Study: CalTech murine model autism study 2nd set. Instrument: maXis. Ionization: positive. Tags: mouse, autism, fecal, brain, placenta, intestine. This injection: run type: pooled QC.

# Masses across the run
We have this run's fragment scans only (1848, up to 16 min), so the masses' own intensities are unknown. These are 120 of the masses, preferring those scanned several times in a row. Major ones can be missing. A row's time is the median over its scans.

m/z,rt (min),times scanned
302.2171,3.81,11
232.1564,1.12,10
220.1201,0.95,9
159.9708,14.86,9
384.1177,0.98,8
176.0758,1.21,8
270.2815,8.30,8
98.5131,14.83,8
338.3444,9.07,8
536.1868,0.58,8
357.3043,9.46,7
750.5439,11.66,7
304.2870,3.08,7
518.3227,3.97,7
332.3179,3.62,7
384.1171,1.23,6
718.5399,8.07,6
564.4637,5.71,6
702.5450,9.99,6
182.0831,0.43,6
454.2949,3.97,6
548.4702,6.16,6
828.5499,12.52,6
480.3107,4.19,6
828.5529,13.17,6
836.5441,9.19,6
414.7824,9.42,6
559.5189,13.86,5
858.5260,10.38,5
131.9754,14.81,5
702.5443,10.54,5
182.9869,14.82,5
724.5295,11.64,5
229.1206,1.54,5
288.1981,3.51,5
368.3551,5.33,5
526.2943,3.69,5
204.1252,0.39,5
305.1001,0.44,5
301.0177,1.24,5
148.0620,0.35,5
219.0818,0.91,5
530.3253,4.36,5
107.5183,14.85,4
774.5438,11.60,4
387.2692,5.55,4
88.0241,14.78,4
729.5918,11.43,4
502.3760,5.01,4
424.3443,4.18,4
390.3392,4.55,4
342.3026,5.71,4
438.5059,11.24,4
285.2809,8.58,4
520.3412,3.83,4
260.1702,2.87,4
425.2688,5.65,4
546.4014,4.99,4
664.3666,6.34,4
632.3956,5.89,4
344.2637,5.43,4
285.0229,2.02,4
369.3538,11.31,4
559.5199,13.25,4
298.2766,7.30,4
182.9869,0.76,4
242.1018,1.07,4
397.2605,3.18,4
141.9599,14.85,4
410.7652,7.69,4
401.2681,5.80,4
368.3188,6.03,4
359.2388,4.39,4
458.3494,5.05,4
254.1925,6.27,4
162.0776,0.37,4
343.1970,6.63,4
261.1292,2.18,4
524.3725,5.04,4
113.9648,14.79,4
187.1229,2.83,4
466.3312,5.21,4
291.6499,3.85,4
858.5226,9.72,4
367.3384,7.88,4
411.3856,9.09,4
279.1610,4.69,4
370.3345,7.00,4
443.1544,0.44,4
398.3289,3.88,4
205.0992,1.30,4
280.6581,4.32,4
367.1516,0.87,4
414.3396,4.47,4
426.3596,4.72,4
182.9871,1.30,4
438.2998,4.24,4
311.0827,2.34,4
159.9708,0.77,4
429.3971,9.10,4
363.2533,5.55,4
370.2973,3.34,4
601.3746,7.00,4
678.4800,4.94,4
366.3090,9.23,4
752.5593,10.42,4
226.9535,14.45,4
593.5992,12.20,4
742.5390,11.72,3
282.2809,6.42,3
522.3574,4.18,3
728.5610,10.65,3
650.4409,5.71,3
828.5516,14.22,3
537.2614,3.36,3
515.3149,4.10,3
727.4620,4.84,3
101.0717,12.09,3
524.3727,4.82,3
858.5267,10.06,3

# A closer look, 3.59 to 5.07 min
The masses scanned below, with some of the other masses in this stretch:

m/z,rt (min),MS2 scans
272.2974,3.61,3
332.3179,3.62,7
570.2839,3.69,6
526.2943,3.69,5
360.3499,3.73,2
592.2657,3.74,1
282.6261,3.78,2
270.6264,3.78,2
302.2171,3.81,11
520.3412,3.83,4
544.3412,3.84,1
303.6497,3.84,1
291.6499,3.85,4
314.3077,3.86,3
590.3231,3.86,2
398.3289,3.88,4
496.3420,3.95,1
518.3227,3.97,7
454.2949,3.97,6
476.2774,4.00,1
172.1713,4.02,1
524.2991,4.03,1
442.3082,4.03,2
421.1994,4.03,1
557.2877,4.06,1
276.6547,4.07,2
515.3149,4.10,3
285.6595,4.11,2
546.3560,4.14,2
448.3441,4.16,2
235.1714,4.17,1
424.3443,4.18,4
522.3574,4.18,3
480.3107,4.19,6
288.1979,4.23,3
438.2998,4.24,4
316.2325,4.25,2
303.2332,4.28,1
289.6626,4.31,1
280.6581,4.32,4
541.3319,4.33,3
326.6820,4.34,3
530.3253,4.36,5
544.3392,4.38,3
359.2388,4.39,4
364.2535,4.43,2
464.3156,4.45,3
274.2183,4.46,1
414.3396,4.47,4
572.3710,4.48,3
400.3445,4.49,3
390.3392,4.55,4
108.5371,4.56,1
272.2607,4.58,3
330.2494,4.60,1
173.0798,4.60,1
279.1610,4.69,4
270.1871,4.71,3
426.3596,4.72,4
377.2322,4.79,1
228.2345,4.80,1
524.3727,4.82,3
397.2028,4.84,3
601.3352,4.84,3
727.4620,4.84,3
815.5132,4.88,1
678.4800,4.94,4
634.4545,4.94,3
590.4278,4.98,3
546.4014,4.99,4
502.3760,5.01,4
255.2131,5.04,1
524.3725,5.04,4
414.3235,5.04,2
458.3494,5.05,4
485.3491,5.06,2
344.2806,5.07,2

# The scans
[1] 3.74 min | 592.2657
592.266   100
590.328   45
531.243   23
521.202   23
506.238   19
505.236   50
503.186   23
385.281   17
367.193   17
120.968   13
Composition C28H44NNaO9P+; not identified further. Another ion of the same compound would help confirm this.

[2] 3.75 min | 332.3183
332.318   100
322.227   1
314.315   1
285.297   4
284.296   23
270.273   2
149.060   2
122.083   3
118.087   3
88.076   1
Composition C19H42NO3+; not identified further. A better scan would help confirm this. Estimated probability 0.92.
Assigned peaks: 332.318: C19H42NO3+ precursor; 284.296: C18H38NO+; 122.083: C4H12NO3+; 118.087: C5H12NO2+; 88.076: C4H10NO+

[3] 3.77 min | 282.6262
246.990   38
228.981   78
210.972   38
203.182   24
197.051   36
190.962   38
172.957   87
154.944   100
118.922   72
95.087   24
Likely inorganic or metal-containing ion. A better scan would help confirm this. Estimated probability 0.71.

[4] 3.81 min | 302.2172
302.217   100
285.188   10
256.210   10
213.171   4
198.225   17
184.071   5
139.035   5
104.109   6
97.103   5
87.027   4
Likely formula C16H31NO2S ([M+H]+, ion C16H32NO2S+). Estimated probability 0.83. Likely class: Carboxylic acids and derivatives. A better scan would help confirm this.
Assigned peaks: 302.217: C16H32NO2S+ precursor; 285.188: C16H29O2S+; 256.210: C15H30NS+; 213.171: C13H25S+; 198.225: C13H28N+; 104.109: C5H14NO+; 97.103: C7H13+; 87.027: C4H7S+
Possible structures for C16H31NO2S [M+H]+ (probability): 2-dodecyl-1,3-thiazolidine-4-carboxylic acid, CCCCCCCCCCCCC1NC(C(=O)O)CS1: 0.39; something else: 0.61

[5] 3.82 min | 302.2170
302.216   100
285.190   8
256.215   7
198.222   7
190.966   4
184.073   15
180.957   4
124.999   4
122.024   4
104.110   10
Mass differences fit NH3 to 285.190.

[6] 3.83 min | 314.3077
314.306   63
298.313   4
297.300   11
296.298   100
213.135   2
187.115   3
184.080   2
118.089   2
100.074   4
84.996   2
Likely formula C19H39NO2 ([M+H]+, ion C19H40NO2+). A better scan would help confirm this. Estimated probability 0.70.
Assigned peaks: 314.306: C19H40NO2+ precursor; 296.298: C19H38NO+

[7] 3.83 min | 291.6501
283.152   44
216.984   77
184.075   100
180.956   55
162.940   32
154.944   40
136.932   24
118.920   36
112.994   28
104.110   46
Not annotated.

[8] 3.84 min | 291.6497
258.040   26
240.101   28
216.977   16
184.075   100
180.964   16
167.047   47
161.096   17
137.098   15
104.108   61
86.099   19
By mass alone: 86.099 C5H12N+.

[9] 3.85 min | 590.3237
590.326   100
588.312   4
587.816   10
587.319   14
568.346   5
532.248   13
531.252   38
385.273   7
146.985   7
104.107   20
Probably LPC 22:6, C30H50NO7P, as [M+Na]+. Estimated probability 0.80.
Assigned peaks: 590.326: C30H50NNaO7P+ precursor; 532.248: C26H40NNaO7P+; 531.252: C27H41NaO7P+; 146.985: C4H4O4P+; 104.107: C5H14NO+

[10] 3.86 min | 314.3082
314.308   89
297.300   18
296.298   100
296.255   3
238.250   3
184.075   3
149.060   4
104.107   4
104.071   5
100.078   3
Likely formula C19H39NO2 ([M+H]+, ion C19H40NO2+). A better scan would help confirm this. Estimated probability 0.71.
Assigned peaks: 314.308: C19H40NO2+ precursor; 296.298: C19H38NO+; 104.107: C5H14NO+; 104.071: C4H10NO2+
Possible structures for C19H39NO2 [M+H]+ (probability): 12-hydroxy-N-methyloctadecanamide, CCCCCCC(O)CCCCCCCCCCC(=O)NC: 0.06; 3-hydroxy-N-methyloctadecanamide, CCCCCCCCCCCCCCCC(O)CC(=O)NC: 0.04; something else: 0.90

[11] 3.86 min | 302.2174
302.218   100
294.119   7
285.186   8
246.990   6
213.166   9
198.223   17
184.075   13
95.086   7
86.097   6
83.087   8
By mass alone: 86.097 C5H12N+, 83.087 C6H11+.

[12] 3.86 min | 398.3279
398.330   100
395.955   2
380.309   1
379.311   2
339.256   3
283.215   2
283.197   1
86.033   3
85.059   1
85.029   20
Ion formula probably C23H44NO4+. Estimated probability 0.87. Likely class: Fatty Acyls.
Assigned peaks: 398.330: C23H44NO4+ precursor; 339.256: C20H35O4+; 85.029: C4H5O2+

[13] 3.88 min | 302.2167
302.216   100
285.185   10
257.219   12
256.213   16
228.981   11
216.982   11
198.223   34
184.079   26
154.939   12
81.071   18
Ion formula probably C16H32NO2S+. A better scan would help confirm this.

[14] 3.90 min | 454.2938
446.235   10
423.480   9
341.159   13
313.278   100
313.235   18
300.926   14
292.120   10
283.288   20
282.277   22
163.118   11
Ion formula probably C21H45NO7P+. Estimated probability 0.83. Likely class: Glycerophospholipids.
Assigned peaks: 313.278: C19H37O3+

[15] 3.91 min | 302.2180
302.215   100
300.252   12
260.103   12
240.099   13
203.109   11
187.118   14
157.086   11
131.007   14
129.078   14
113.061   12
Ion formula probably C16H32NO2S+. A better scan would help confirm this.

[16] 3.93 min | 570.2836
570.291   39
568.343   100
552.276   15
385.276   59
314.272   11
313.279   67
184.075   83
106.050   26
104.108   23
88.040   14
Composition C28H45NO9P+; not identified further. Estimated probability 0.96.
Assigned peaks: 570.291: C28H45NO9P+ precursor; 552.276: C28H43NO8P+; 314.272: C18H36NO3+; 106.050: C3H8NO3+; 104.108: C5H14NO+; 88.040: C3H6NO2+

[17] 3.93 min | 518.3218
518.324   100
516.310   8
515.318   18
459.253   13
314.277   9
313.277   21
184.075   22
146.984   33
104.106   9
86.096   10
Probably LPC 16:0, C24H50NO7P, as [M+Na]+. Estimated probability 0.81.
Assigned peaks: 518.324: C24H50NNaO7P+ precursor; 459.253: C21H41NaO7P+; 313.277: C19H37O3+; 146.984: C2H5NaO4P+; 104.106: C5H14NO+; 86.096: C5H12N+

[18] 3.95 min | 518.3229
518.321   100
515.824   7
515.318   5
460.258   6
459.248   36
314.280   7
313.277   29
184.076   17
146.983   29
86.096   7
Probably LPC 16:0, C24H50NO7P, as [M+Na]+. Estimated probability 0.79.
Assigned peaks: 459.248: C21H41NaO7P+; 313.277: C19H37O3+; 146.983: C2H5NaO4P+; 86.096: C5H12N+

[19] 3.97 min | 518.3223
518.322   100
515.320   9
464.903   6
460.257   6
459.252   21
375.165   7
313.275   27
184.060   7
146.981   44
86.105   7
Ion formula probably C24H50NNaO7P+.

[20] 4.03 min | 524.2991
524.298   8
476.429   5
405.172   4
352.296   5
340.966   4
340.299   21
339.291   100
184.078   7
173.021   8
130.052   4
Composition C24H47NO9P+; not identified further. Estimated probability 0.90. Likely class: Glycerophospholipids.
Assigned peaks: 524.298: C24H47NO9P+ precursor; 339.291: C21H39O3+; 184.078: C12H10NO+; 173.021: C3H10O6P+; 130.052: C5H8NO3+

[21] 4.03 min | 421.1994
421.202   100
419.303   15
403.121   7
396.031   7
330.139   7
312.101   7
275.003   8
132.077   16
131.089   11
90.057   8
Mass differences fit C3H9NO2 to 330.139. By mass alone: 90.057 C3H8NO2+.

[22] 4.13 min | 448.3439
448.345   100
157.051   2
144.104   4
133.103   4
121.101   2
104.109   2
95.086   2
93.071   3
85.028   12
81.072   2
Composition C27H46NO4+; not identified further. Estimated probability 0.91.
Assigned peaks: 448.345: C27H46NO4+ precursor; 157.051: C7H9O4+; 144.104: C7H14NO2+; 133.103: C10H13+; 121.101: C9H13+; 104.109: C5H14NO+; 95.086: C7H11+; 93.071: C7H9+; 85.028: C4H5O2+; 81.072: C6H9+

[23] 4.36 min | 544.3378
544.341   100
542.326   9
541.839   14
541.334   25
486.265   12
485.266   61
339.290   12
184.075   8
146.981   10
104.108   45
Likely formula C26H52NO7P ([M+Na]+, ion C26H52NNaO7P+). Estimated probability 0.94. Likely class: Glycerophospholipids.
Assigned peaks: 544.341: C26H52NNaO7P+ precursor; 486.265: C22H42NNaO7P+; 485.266: C23H43NaO7P+; 104.108: C5H14NO+

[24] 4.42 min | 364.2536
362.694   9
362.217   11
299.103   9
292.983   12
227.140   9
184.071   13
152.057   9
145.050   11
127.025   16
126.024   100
Likely Tau-C16:0, CCCCCCCCCCCCCCCC(=O)NCCS(=O)(=O)O or a close isomer (C18H37NO4S, [M+H]+). Estimated probability 0.75. Likely class: Fatty Acyls.
Assigned peaks: 145.050: C6H9O4+; 126.024: C2H8NO3S+
Possible structures for C18H37NO4S [M+H]+ (probability): Tau-C16:0, CCCCCCCCCCCCCCCC(=O)NCCS(=O)(=O)O: 0.43; something else: 0.57

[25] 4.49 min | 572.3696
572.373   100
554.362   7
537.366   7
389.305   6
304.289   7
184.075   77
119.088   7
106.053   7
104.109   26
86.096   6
Likely formula C30H54NO7P ([M+H]+, ion C30H55NO7P+). Estimated probability 0.82. Likely class: Glycerophospholipids.
Assigned peaks: 572.373: C30H55NO7P+ precursor; 554.362: C30H53NO6P+; 389.305: C25H41O3+; 304.289: C17H38NO3+; 119.088: C9H11+; 104.109: C5H14NO+; 86.096: C5H12N+

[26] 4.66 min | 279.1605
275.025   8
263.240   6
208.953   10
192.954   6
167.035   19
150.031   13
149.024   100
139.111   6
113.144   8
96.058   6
Likely formula C16H22O4 ([M+H]+, ion C16H23O4+). Estimated probability 0.97. Likely class: Benzene and substituted derivatives.
Assigned peaks: 167.035: C8H7O4+; 149.024: C8H5O3+
Possible structures for C16H22O4 [M+H]+ (probability): Dibutyl phthalate, CCCCOC(=O)c1ccccc1C(=O)OCCCC: 0.07; Diisobutyl phthalate, CC(C)COC(=O)c1ccccc1C(=O)OCC(C)C: 0.04; something else: 0.89

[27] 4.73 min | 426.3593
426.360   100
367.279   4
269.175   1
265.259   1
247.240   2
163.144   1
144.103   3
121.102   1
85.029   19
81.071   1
[M+H]+ of C25H47NO4. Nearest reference: CAR 18:1; the fit is partial. The chain is known only by its carbons and double bonds. (acylcarnitine).
Assigned peaks: 426.360: C25H48NO4+ precursor; 269.175: C15H25O4+; 144.103: C7H14NO2+; 85.029: C4H5O2+

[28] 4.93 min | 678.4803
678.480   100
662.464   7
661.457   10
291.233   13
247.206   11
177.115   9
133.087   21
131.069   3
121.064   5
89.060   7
Likely formula C35H64O11 ([M+NH4]+, ion C35H68NO11+). Estimated probability 0.75.
Assigned peaks: 678.480: C35H68NO11+ precursor; 661.457: C35H65O11+; 291.233: C19H31O2+; 247.206: C17H27O+; 177.115: C8H17O4+; 133.087: C6H13O3+; 121.064: C8H9O+; 89.060: C4H9O2+
Possible structures for C35H64O11 [M+NH4]+ (probability): CCCCCCCCCc1ccc(OCCOCCOCCOCCOCCOCCOCCOCCOCCOCCO)cc1: 0.27; CCCCCCC(C)(C)c1ccc(OCCOCCOCCOCCOCCOCCOCCOCCOCCOCCO)cc1: 0.16; CC(C)CC(C)CC(C)c1ccc(OCCOCCOCCOCCOCCOCCOCCOCCOCCOCCO)cc1: 0.04; something else: 0.53

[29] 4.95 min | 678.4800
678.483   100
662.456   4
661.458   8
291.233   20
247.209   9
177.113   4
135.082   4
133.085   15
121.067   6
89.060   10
Ion formula probably C35H68NO11+. Estimated probability 0.78.
Assigned peaks: 678.483: C35H68NO11+ precursor; 662.456: C34H64NO11+; 661.458: C35H65O11+; 291.233: C19H31O2+; 247.209: C17H27O+; 177.113: C8H17O4+; 135.082: C9H11O+; 121.067: C8H9O+; 89.060: C4H9O2+

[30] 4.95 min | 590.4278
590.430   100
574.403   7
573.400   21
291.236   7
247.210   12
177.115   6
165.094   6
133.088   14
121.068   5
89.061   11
Likely formula C31H56O9 ([M+NH4]+, ion C31H60NO9+). Estimated probability 0.77.
Assigned peaks: 590.430: C31H60NO9+ precursor; 573.400: C31H57O9+; 291.236: C19H31O2+; 247.210: C17H27O+; 165.094: C10H13O2+; 121.068: C8H9O+
Possible structures for C31H56O9 [M+NH4]+ (probability): CCCCCCC(C)(C)c1ccc(OCCOCCOCCOCCOCCOCCOCCOCCO)cc1: 0.19; CCCCCCCCCc1ccc(OCCOCCOCCOCCOCCOCCOCCOCCO)cc1: 0.18; something else: 0.63

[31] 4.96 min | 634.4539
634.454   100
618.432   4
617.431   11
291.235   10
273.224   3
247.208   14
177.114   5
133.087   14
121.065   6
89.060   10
Composition C33H64NO10+; not identified further. Estimated probability 1.00. Likely class: Phenol ethers.
Assigned peaks: 634.454: C33H64NO10+ precursor; 617.431: C33H61O10+; 291.235: C19H31O2+; 273.224: C19H29O+; 247.208: C17H27O+; 177.114: C8H17O4+; 133.087: C6H13O3+; 121.065: C8H9O+; 89.060: C4H9O2+

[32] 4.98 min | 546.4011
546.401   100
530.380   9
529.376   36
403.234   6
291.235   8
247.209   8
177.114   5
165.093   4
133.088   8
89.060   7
Likely formula C29H52O8 ([M+NH4]+, ion C29H56NO8+). Estimated probability 0.95. Likely class: Benzene and substituted derivatives.
Assigned peaks: 546.401: C29H56NO8+ precursor; 529.376: C29H53O8+; 403.234: C20H35O8+; 291.235: C19H31O2+; 247.209: C17H27O+; 165.093: C10H13O2+
Possible structures for C29H52O8 [M+NH4]+ (probability): CCCCCCC(C)(C)c1ccc(OCCOCCOCCOCCOCCOCCOCCO)cc1: 0.31; CCCCCCCCCc1ccc(OCCOCCOCCOCCOCCOCCOCCO)cc1: 0.15; CCC(C)CCC(CC)c1ccc(OCCOCCOCCOCCOCCOCCOCCO)cc1: 0.05; CC(C)CCCCCCc1ccc(OCCOCCOCCOCCOCCOCCOCCO)cc1: 0.04; something else: 0.45

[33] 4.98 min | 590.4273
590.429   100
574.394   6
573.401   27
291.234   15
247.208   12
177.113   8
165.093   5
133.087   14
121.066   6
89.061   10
Composition C31H60NO9+; not identified further. Estimated probability 1.00.
Assigned peaks: 590.429: C31H60NO9+ precursor; 574.394: C30H56NO9+; 573.401: C31H57O9+; 291.234: C19H31O2+; 247.208: C17H27O+; 165.093: C10H13O2+; 121.066: C8H9O+

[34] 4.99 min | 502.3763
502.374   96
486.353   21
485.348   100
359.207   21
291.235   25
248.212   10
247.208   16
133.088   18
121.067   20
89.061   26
Likely formula C27H48O7 ([M+NH4]+, ion C27H52NO7+). Estimated probability 0.83.
Assigned peaks: 502.374: C27H52NO7+ precursor; 485.348: C27H49O7+; 359.207: C18H31O7+; 247.208: C17H27O+; 121.067: C8H9O+
Possible structures for C27H48O7 [M+NH4]+ (probability): CCCCCCC(C)(C)c1ccc(OCCOCCOCCOCCOCCOCCO)cc1: 0.50; something else: 0.50

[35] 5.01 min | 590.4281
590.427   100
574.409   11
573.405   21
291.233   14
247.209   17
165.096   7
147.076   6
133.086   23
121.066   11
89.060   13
Likely formula C31H56O9 ([M+NH4]+, ion C31H60NO9+). Estimated probability 0.75.
Assigned peaks: 590.427: C31H60NO9+ precursor; 573.405: C31H57O9+; 291.233: C19H31O2+; 247.209: C17H27O+; 121.066: C8H9O+
Possible structures for C31H56O9 [M+NH4]+ (probability): CCCCCCC(C)(C)c1ccc(OCCOCCOCCOCCOCCOCCOCCOCCO)cc1: 0.19; CCCCCCCCCc1ccc(OCCOCCOCCOCCOCCOCCOCCOCCO)cc1: 0.18; something else: 0.63

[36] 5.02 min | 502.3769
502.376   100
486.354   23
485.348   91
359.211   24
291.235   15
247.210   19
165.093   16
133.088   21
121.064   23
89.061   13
Likely formula C27H48O7 ([M+NH4]+, ion C27H52NO7+). Estimated probability 0.82.
Assigned peaks: 502.376: C27H52NO7+ precursor; 485.348: C27H49O7+; 359.211: C18H31O7+; 247.210: C17H27O+; 165.093: C10H13O2+; 121.064: C8H9O+
Possible structures for C27H48O7 [M+NH4]+ (probability): CCCCCCC(C)(C)c1ccc(OCCOCCOCCOCCOCCOCCO)cc1: 0.50; something else: 0.50

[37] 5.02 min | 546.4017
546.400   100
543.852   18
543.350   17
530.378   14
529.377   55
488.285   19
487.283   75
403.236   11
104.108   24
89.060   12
Composition C29H56NO8+; not identified further. A better scan would help confirm this. Estimated probability 0.97.
Assigned peaks: 546.400: C29H56NO8+ precursor; 529.377: C29H53O8+; 403.236: C20H35O8+

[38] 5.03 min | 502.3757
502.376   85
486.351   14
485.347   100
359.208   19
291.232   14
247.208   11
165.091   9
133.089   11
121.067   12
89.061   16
Likely formula C27H48O7 ([M+NH4]+, ion C27H52NO7+). A better scan would help confirm this. Estimated probability 0.84.
Assigned peaks: 502.376: C27H52NO7+ precursor; 485.347: C27H49O7+; 359.208: C18H31O7+; 247.208: C17H27O+; 165.091: C10H13O2+; 121.067: C8H9O+
Possible structures for C27H48O7 [M+NH4]+ (probability): CCCCCCC(C)(C)c1ccc(OCCOCCOCCOCCOCCOCCO)cc1: 0.11; CCCCCCCCCc1ccc(OCCOCCOCCOCCOCCOCCO)cc1: 0.10; something else: 0.79

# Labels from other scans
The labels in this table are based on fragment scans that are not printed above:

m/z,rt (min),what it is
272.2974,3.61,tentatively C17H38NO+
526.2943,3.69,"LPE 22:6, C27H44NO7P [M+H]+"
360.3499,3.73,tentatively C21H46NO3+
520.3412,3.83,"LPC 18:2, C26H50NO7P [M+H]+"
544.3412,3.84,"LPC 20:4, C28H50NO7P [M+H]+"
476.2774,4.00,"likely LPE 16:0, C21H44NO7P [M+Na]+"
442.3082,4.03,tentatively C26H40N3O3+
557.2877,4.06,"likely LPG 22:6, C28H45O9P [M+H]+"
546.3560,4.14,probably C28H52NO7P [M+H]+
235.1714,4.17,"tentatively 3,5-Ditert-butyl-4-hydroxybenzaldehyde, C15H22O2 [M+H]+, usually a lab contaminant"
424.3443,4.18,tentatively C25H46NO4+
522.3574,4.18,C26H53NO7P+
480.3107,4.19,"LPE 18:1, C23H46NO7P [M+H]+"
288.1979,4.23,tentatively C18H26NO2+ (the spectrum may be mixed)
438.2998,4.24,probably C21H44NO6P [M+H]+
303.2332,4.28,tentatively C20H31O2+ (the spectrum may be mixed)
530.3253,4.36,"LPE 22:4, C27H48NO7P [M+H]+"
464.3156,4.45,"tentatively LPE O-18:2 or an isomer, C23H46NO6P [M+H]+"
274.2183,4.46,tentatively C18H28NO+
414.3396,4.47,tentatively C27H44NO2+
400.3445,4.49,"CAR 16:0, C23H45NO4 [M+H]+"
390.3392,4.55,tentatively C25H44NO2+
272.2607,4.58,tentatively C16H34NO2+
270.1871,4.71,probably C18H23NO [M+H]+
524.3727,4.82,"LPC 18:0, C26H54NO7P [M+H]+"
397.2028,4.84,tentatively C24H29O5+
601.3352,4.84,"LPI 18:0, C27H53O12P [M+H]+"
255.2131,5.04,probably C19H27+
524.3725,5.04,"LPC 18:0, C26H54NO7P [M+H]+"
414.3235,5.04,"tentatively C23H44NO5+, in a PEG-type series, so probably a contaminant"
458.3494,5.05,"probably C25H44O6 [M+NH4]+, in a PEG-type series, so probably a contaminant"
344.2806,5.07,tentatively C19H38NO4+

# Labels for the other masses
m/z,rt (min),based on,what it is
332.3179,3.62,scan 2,probably C19H42NO3+
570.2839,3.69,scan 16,C28H45NO9P+
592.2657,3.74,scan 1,probably C28H44NNaO9P+
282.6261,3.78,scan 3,probably an inorganic or metal-containing ion
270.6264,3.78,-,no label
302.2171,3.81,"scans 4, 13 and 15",probably C16H31NO2S [M+H]+
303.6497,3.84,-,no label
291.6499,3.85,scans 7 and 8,no label
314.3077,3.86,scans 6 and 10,probably C19H39NO2 [M+H]+
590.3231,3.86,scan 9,"likely LPC 22:6, C30H50NO7P [M+Na]+"
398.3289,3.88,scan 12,tentatively C23H44NO4+
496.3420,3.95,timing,probably [M+H]+ of the molecule that gives 518.3227 (likely LPC 16:0)
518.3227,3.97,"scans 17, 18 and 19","likely LPC 16:0, C24H50NO7P [M+Na]+"
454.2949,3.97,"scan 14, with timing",probably [M+H]+ of the molecule that gives 476.2774 (likely LPE 16:0)
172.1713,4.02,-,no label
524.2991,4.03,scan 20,C24H47NO9P+
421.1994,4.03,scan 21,no label
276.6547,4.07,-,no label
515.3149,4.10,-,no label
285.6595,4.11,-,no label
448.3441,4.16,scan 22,C27H46NO4+
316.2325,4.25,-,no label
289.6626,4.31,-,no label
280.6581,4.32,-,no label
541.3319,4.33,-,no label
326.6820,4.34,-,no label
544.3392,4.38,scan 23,probably C26H52NO7P [M+Na]+
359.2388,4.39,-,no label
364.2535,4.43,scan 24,"likely Tau-C16:0 or an isomer, C18H37NO4S [M+H]+"
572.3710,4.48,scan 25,probably C30H54NO7P [M+H]+
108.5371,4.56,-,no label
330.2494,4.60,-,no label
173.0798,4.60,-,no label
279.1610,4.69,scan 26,probably C16H22O4 [M+H]+
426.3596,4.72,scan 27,"tentatively CAR 18:1 or an isomer, C25H47NO4 [M+H]+"
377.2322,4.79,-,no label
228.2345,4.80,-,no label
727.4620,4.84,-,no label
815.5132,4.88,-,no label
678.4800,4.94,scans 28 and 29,"probably C35H64O11 [M+NH4]+, in a PEG-type series, so probably a contaminant"
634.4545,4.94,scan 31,"C33H64NO10+, in a PEG-type series, so probably a contaminant"
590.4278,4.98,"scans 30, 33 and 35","probably C31H56O9 [M+NH4]+, in a PEG-type series, so probably a contaminant"
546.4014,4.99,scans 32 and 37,"probably C29H52O8 [M+NH4]+, in a PEG-type series, so probably a contaminant"
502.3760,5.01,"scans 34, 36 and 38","probably C27H48O7 [M+NH4]+, in a PEG-type series, so probably a contaminant"
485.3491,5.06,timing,"probably [M+H]+ of the molecule that gives 502.3760 (C27H48O7), in a PEG-type series, so probably a contaminant"

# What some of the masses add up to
- At 3.97 min, 2 masses probably come from one molecule, likely LPC 16:0 (C24H50NO7P): 518.3227 [M+Na]+ and 496.3420 [M+H]+.
- At 4.00 min, 2 masses probably come from one molecule, likely LPE 16:0 (C21H44NO7P): 476.2774 [M+Na]+ and 454.2949 [M+H]+.
- At 5.01 min, 2 masses probably come from one molecule, C27H48O7, in a PEG-type series, so probably a contaminant: 502.3760 [M+NH4]+ and 485.3491 [M+H]+.